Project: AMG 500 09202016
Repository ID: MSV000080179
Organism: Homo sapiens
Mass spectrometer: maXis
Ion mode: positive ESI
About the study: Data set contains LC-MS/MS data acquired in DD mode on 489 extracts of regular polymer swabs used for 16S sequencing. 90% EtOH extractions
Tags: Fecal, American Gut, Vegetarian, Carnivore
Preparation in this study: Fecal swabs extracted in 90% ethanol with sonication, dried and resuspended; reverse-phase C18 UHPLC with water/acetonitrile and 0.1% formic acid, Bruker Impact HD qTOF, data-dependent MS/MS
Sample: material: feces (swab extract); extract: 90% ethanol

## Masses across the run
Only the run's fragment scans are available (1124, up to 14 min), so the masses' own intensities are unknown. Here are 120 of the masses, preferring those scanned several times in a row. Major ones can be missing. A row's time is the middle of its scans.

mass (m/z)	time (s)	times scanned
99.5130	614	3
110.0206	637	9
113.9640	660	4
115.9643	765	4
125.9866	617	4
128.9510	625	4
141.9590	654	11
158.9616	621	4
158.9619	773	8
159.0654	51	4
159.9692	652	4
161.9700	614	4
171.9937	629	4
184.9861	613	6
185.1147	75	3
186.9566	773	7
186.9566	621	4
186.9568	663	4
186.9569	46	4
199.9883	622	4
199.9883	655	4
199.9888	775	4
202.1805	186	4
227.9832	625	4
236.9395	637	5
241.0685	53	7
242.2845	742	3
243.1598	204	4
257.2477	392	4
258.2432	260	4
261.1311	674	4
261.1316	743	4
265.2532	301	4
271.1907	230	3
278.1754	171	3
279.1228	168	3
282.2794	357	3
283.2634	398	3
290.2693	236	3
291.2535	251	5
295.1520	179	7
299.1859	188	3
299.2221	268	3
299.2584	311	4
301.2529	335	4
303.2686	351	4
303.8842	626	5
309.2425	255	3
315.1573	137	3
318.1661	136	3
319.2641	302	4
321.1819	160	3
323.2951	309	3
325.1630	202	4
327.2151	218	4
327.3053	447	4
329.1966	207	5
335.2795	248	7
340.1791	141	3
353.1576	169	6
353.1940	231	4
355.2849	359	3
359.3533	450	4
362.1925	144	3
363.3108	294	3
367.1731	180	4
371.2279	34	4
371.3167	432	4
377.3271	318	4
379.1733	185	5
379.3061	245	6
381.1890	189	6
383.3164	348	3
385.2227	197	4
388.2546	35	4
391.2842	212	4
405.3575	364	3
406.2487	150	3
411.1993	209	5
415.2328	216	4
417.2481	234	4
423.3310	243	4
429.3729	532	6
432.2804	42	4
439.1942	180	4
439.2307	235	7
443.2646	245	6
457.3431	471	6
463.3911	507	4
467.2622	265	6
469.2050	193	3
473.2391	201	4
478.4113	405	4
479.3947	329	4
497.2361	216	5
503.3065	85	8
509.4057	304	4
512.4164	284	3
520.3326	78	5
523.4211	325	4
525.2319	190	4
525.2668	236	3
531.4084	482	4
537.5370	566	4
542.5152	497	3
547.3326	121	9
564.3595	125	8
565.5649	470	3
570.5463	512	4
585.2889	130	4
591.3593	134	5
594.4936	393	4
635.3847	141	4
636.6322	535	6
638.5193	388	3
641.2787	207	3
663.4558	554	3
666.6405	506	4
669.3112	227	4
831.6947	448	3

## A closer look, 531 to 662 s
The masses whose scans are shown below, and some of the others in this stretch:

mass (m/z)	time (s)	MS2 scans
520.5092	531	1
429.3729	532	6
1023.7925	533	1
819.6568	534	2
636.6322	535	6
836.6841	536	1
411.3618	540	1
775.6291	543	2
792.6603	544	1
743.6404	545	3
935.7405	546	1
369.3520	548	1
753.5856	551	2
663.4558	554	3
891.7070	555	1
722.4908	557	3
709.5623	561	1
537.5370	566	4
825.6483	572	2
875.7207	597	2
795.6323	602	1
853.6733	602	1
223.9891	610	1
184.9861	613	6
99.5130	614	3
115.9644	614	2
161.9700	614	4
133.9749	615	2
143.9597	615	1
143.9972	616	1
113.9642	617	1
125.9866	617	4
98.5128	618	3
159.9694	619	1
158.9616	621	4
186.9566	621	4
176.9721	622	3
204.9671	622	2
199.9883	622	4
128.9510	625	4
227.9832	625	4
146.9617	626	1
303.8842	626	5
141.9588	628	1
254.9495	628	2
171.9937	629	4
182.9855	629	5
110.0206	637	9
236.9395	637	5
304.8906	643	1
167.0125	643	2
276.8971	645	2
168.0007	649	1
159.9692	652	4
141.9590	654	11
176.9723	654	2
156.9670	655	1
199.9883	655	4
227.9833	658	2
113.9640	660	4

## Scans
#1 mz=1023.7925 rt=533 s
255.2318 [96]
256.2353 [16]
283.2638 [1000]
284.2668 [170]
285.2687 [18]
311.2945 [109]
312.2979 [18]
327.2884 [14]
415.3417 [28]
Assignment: Ion formula probably C56H111O15+.
Possible structures for C56H110O15 [M+H]+ (probability):
  CCCCCCCCCCCCCCCC(=O)OCCOCCOCCOCCOCCOCCOCCOCCOCCOCCOCCOCCOC(=O)CCCCCCCCCCCCCCC (0.48)
  not listed (0.52)
Peaks:
  255.2318 = C16H31O2+
  283.2638 = C18H35O2+
  311.2945 = C20H39O2+

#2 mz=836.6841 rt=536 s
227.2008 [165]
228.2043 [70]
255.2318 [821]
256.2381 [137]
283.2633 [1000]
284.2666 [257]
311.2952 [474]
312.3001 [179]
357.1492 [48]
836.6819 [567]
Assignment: Ion formula probably C46H94NO11+.
Possible structures for C46H90O11 [M+NH4]+ (probability):
  CCCCCCCCCCCCCCCCCC(=O)OCCOCCOCCOCCOCCOCCOCCOCCOC(=O)CCCCCCCCCCC (0.51)
  not listed (0.49)
Peaks:
  227.2008 = C14H27O2+
  255.2318 = C16H31O2+
  283.2633 = C18H35O2+
  311.2952 = C20H39O2+
  836.6819 = C46H94NO11+ precursor

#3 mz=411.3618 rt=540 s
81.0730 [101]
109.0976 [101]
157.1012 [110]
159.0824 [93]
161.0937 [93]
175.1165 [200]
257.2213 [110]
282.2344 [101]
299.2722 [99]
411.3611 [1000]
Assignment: Ion formula probably C29H47O+. This scan alone may not settle the call.

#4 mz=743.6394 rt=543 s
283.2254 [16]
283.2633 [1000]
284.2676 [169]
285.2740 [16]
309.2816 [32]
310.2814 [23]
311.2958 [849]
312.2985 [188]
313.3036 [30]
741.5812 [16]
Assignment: Ion formula probably C44H87O8+.
Possible structures for C44H86O8 [M+H]+ (probability):
  CCCCCCCCCCCCCCCCCC(=O)OCCOCCOCCOCCOCCOC(=O)CCCCCCCCCCCCCCC (0.45)
  not listed (0.55)
Peaks:
  283.2633 = C18H35O2+
  311.2958 = C20H39O2+

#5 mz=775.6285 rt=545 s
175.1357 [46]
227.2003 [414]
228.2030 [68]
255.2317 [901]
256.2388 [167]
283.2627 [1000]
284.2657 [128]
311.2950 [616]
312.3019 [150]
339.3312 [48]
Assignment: Ion formula probably C44H87O10+. This ion alone may not settle the call.
Peaks:
  227.2003 = C14H27O2+
  255.2317 = C16H31O2+
  283.2627 = C18H35O2+
  311.2950 = C20H39O2+

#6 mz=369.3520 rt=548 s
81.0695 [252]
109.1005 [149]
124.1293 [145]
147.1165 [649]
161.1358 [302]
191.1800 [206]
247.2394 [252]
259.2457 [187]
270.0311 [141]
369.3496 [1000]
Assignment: The ion is C27H45+.

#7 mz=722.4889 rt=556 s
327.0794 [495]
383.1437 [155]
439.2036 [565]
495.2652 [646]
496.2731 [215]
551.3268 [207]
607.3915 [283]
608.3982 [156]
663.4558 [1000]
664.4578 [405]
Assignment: Ion formula probably C44H69NO5P+.
Peaks:
  439.2036 = C26H32O4P+
  495.2652 = C30H40O4P+
  496.2731 = C30H41O4P+•
  551.3268 = C34H48O4P+
  607.3915 = C38H56O4P+
  663.4558 = C42H64O4P+ (C2H5NO lost)

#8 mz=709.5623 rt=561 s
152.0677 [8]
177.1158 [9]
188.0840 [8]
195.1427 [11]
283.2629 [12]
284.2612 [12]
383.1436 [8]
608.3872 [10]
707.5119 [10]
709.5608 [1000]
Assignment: Ion formula probably C42H77O8+. This scan alone may not settle the call.

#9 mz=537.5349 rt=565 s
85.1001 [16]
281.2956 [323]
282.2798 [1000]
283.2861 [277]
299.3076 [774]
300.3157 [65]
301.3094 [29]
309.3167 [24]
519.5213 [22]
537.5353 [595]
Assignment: Tentatively N-[2-(hexadecanoylamino)ethyl]hexadecanamide, CCCCCCCCCCCCCCCC(=O)NCCNC(=O)CCCCCCCCCCCCCCC or a related isomer (C34H68N2O2, [M+H]+). Likely class: Fatty Acyls.
Peaks:
  281.2956 = C18H37N2+
  282.2798 = C18H36NO+

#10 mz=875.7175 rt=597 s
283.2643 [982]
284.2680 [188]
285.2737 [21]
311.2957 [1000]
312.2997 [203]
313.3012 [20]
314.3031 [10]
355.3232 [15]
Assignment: Tentatively CCCCCCCCCCCCCCCCCC(=O)OCCOCCOCCOCCOCCOCCOCCOCCOC(=O)CCCCCCCCCCCCCCC or a related isomer (C50H98O11, [M+H]+).
Possible structures for C50H98O11 [M+H]+ (probability):
  CCCCCCCCCCCCCCCCCC(=O)OCCOCCOCCOCCOCCOCCOCCOCCOC(=O)CCCCCCCCCCCCCCC (0.40)
  not listed (0.60)
Peaks:
  283.2643 = C18H35O2+
  311.2957 = C20H39O2+

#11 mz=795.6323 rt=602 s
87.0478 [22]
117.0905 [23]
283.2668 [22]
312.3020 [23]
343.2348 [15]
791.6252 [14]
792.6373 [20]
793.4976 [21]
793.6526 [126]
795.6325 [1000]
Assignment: No formula scored well. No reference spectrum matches.

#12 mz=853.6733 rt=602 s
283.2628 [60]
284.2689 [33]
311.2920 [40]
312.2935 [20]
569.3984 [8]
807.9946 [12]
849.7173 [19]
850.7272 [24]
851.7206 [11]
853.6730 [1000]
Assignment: Tentatively CCCCCCCCCCCCCCCCCC(=O)OCCOCCOCCOCCOCCOCCOCCOC(=O)CCCCCCCCCCCCCCC or a related isomer (C48H94O10, [M+Na]+). Likely class: Glycerolipids. This ion alone may not settle the call.
Peaks:
  283.2628 = C18H35O2+
  311.2920 = C20H39O2+
  569.3984 = C30H58NaO8+
  853.6730 = C48H94NaO10+ precursor

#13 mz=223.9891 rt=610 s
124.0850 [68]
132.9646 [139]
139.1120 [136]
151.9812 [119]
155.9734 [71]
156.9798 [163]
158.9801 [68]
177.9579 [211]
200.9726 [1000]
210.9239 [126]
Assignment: Reads as inorganic or metal-containing ion.

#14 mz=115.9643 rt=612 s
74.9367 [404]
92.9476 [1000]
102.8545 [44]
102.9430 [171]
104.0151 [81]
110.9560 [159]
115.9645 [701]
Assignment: Reads as inorganic or metal-containing ion.

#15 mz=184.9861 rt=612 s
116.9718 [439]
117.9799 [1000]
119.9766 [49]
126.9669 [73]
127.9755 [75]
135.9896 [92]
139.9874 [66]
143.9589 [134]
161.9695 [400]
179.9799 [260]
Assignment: Reads as inorganic or metal-containing ion.

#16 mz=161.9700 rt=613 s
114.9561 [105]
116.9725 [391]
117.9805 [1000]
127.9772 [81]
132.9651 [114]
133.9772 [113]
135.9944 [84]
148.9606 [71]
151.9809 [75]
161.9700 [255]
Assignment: Reads as inorganic or metal-containing ion.

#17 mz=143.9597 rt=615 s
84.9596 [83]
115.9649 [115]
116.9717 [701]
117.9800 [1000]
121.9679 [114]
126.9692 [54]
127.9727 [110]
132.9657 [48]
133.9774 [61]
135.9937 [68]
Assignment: Reads as inorganic or metal-containing ion.

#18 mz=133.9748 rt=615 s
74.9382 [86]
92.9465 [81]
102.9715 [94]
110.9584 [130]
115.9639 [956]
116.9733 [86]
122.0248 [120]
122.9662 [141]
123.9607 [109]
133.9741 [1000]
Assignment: Reads as inorganic or metal-containing ion. This scan alone may not settle the call.

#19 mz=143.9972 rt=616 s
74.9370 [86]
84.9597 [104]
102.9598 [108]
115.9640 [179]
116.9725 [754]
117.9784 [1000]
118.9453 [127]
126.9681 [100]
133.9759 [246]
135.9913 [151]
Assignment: Reads as inorganic or metal-containing ion.

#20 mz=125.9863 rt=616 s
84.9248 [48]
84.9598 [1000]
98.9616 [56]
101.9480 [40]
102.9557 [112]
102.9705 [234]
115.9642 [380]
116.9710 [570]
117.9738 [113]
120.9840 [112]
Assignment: Reads as inorganic or metal-containing ion.

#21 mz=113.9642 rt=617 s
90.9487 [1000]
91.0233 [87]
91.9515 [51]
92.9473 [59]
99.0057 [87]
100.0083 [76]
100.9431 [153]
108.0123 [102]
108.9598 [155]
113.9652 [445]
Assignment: Reads as inorganic or metal-containing ion.

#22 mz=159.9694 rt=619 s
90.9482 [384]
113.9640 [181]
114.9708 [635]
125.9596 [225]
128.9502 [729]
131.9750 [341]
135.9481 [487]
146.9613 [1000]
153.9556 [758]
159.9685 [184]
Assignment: Reads as inorganic or metal-containing ion.

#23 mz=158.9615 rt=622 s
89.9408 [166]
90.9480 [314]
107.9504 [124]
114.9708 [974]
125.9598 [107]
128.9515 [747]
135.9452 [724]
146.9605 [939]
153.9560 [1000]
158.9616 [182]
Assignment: Reads as salt cluster ion.

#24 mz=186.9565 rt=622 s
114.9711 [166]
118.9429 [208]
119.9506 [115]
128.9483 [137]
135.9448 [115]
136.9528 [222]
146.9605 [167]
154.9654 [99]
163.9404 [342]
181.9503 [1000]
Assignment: Reads as inorganic or metal-containing ion.

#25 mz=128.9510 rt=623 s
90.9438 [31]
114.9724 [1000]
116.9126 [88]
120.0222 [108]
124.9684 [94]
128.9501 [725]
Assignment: Ion formula probably C2H3Cl2O2+. Much of the strong signal is not assigned to this ion.

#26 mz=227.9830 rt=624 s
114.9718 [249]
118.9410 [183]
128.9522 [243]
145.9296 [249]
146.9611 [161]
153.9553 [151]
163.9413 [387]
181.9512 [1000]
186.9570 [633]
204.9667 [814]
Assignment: Reads as inorganic or metal-containing ion.

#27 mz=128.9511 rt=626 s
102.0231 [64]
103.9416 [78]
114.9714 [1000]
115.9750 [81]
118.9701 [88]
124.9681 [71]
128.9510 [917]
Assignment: Ion formula probably C2H3Cl2O2+. This scan alone may not settle the call. Much of the strong signal is not assigned to this ion.

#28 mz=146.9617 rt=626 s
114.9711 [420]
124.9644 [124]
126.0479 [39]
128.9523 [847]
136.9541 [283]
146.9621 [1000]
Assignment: Reads as inorganic or metal-containing ion.

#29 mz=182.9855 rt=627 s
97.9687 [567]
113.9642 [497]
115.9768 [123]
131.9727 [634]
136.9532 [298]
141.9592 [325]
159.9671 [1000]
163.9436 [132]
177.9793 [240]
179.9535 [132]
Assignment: Reads as inorganic or metal-containing ion.

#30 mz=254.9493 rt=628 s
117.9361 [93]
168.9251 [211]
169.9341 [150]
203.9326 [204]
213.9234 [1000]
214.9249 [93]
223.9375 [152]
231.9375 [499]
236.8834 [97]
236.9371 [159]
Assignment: Reads as inorganic or metal-containing ion.

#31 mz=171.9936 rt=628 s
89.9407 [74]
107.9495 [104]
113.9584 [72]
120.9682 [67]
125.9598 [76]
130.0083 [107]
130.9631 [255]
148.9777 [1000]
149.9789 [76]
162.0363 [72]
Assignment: Reads as inorganic or metal-containing ion.

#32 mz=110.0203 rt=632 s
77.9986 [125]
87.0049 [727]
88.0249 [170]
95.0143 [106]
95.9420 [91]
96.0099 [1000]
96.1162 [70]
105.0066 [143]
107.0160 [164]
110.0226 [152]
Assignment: Reads as inorganic or metal-containing ion.

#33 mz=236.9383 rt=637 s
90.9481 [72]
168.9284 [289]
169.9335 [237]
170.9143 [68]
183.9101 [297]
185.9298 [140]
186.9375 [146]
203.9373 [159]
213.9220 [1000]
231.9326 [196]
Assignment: Reads as inorganic or metal-containing ion.

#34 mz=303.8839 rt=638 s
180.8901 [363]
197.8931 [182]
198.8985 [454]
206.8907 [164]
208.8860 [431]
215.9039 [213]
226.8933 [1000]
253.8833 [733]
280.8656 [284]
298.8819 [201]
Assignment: Ion formula probably C4H5Cl2KNO6S+. This scan alone may not settle the call.

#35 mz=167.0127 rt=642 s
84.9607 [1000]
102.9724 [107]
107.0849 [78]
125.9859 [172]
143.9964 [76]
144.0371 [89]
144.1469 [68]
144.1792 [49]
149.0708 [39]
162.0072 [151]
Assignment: Reads as inorganic or metal-containing ion.

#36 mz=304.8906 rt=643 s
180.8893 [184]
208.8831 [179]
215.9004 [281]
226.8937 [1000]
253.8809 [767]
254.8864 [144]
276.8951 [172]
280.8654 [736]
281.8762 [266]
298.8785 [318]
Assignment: Reads as inorganic or metal-containing ion.

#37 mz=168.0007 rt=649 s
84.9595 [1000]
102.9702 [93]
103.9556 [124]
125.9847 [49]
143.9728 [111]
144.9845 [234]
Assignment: Reads as inorganic or metal-containing ion.

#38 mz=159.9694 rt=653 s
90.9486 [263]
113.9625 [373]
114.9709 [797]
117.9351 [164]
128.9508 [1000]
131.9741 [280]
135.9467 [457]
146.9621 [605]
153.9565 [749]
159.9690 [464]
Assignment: Reads as inorganic or metal-containing ion.

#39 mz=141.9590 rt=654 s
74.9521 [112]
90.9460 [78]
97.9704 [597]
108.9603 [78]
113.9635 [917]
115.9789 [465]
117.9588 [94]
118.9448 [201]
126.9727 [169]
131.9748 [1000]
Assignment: Reads as inorganic or metal-containing ion.

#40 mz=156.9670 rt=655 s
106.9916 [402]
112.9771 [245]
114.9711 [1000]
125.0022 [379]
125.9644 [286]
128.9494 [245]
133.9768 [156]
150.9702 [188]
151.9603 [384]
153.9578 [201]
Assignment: Reads as inorganic or metal-containing ion.

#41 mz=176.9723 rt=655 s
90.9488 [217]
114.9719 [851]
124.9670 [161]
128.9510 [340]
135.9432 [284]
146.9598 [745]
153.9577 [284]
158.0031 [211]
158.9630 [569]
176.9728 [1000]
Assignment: Reads as inorganic or metal-containing ion.

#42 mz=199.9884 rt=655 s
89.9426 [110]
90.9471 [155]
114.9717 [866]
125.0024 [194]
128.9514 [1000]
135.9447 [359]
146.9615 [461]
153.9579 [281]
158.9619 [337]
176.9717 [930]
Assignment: Reads as inorganic or metal-containing ion.

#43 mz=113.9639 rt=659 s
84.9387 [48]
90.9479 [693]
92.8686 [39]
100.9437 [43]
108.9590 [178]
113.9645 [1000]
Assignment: Probably not a sample metabolite as such: iron adduct ion, FeC2H4NO+.

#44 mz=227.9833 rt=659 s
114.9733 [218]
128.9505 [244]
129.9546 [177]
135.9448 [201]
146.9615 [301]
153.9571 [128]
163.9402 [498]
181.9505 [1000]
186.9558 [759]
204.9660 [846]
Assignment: Reads as inorganic or metal-containing ion.

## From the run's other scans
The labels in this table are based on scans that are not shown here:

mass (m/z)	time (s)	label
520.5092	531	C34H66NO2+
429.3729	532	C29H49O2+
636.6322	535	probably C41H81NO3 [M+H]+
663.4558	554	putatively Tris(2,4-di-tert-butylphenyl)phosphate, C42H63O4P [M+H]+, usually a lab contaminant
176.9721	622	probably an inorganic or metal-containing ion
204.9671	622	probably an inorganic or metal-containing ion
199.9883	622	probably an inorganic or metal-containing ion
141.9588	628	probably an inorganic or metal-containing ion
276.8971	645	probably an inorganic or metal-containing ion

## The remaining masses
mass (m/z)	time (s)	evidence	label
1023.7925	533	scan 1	tentatively C56H111O15+
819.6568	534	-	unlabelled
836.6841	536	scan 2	tentatively C46H94NO11+
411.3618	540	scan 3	tentatively C29H47O+
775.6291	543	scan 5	tentatively C44H87O10+
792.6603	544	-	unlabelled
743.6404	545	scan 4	tentatively C44H87O8+
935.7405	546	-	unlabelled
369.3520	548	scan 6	probably C27H45+
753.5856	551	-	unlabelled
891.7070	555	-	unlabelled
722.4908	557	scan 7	tentatively C44H69NO5P+
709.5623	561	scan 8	tentatively C42H77O8+
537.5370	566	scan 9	tentatively N-[2-(hexadecanoylamino)ethyl]hexadecanamide or an isomer, C34H68N2O2 [M+H]+, usually a lab contaminant
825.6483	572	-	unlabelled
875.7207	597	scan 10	tentatively CCCCCCCCCCCCCCCCCC(=O)OCCOCCOCCOCCOCCOCCOCCOCCOC(=O)CCCCCCCCCCCCCCC or an isomer, C50H98O11 [M+H]+, usually a lab contaminant
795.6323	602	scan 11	unlabelled
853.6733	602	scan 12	tentatively CCCCCCCCCCCCCCCCCC(=O)OCCOCCOCCOCCOCCOCCOCCOC(=O)CCCCCCCCCCCCCCC or an isomer, C48H94O10 [M+Na]+, usually a lab contaminant
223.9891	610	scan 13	probably an inorganic or metal-containing ion
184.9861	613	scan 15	probably an inorganic or metal-containing ion
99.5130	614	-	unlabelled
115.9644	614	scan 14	probably an inorganic or metal-containing ion
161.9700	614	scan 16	probably an inorganic or metal-containing ion
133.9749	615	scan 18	probably an inorganic or metal-containing ion
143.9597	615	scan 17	probably an inorganic or metal-containing ion
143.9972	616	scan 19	probably an inorganic or metal-containing ion
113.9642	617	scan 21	probably an inorganic or metal-containing ion
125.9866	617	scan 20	probably an inorganic or metal-containing ion
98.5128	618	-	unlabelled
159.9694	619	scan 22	probably an inorganic or metal-containing ion
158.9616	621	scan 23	probably a salt cluster ion
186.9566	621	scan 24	probably an inorganic or metal-containing ion
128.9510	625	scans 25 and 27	tentatively C2H3Cl2O2+ (the spectrum may be mixed)
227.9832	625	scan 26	probably an inorganic or metal-containing ion
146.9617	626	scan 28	probably an inorganic or metal-containing ion
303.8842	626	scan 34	tentatively C4H5Cl2KNO6S+
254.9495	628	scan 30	probably an inorganic or metal-containing ion
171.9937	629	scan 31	probably an inorganic or metal-containing ion
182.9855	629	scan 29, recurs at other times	probably an inorganic or metal-containing ion (perhaps background, or a peak's tail)
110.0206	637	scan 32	probably an inorganic or metal-containing ion
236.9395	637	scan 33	probably an inorganic or metal-containing ion
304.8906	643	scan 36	probably an inorganic or metal-containing ion
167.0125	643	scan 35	probably an inorganic or metal-containing ion
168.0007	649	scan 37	probably an inorganic or metal-containing ion
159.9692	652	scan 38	probably an inorganic or metal-containing ion
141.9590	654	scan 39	probably an inorganic or metal-containing ion
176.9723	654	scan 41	probably an inorganic or metal-containing ion
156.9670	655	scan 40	probably an inorganic or metal-containing ion
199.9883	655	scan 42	probably an inorganic or metal-containing ion
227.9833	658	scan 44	probably an inorganic or metal-containing ion
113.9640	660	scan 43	probably an iron adduct ion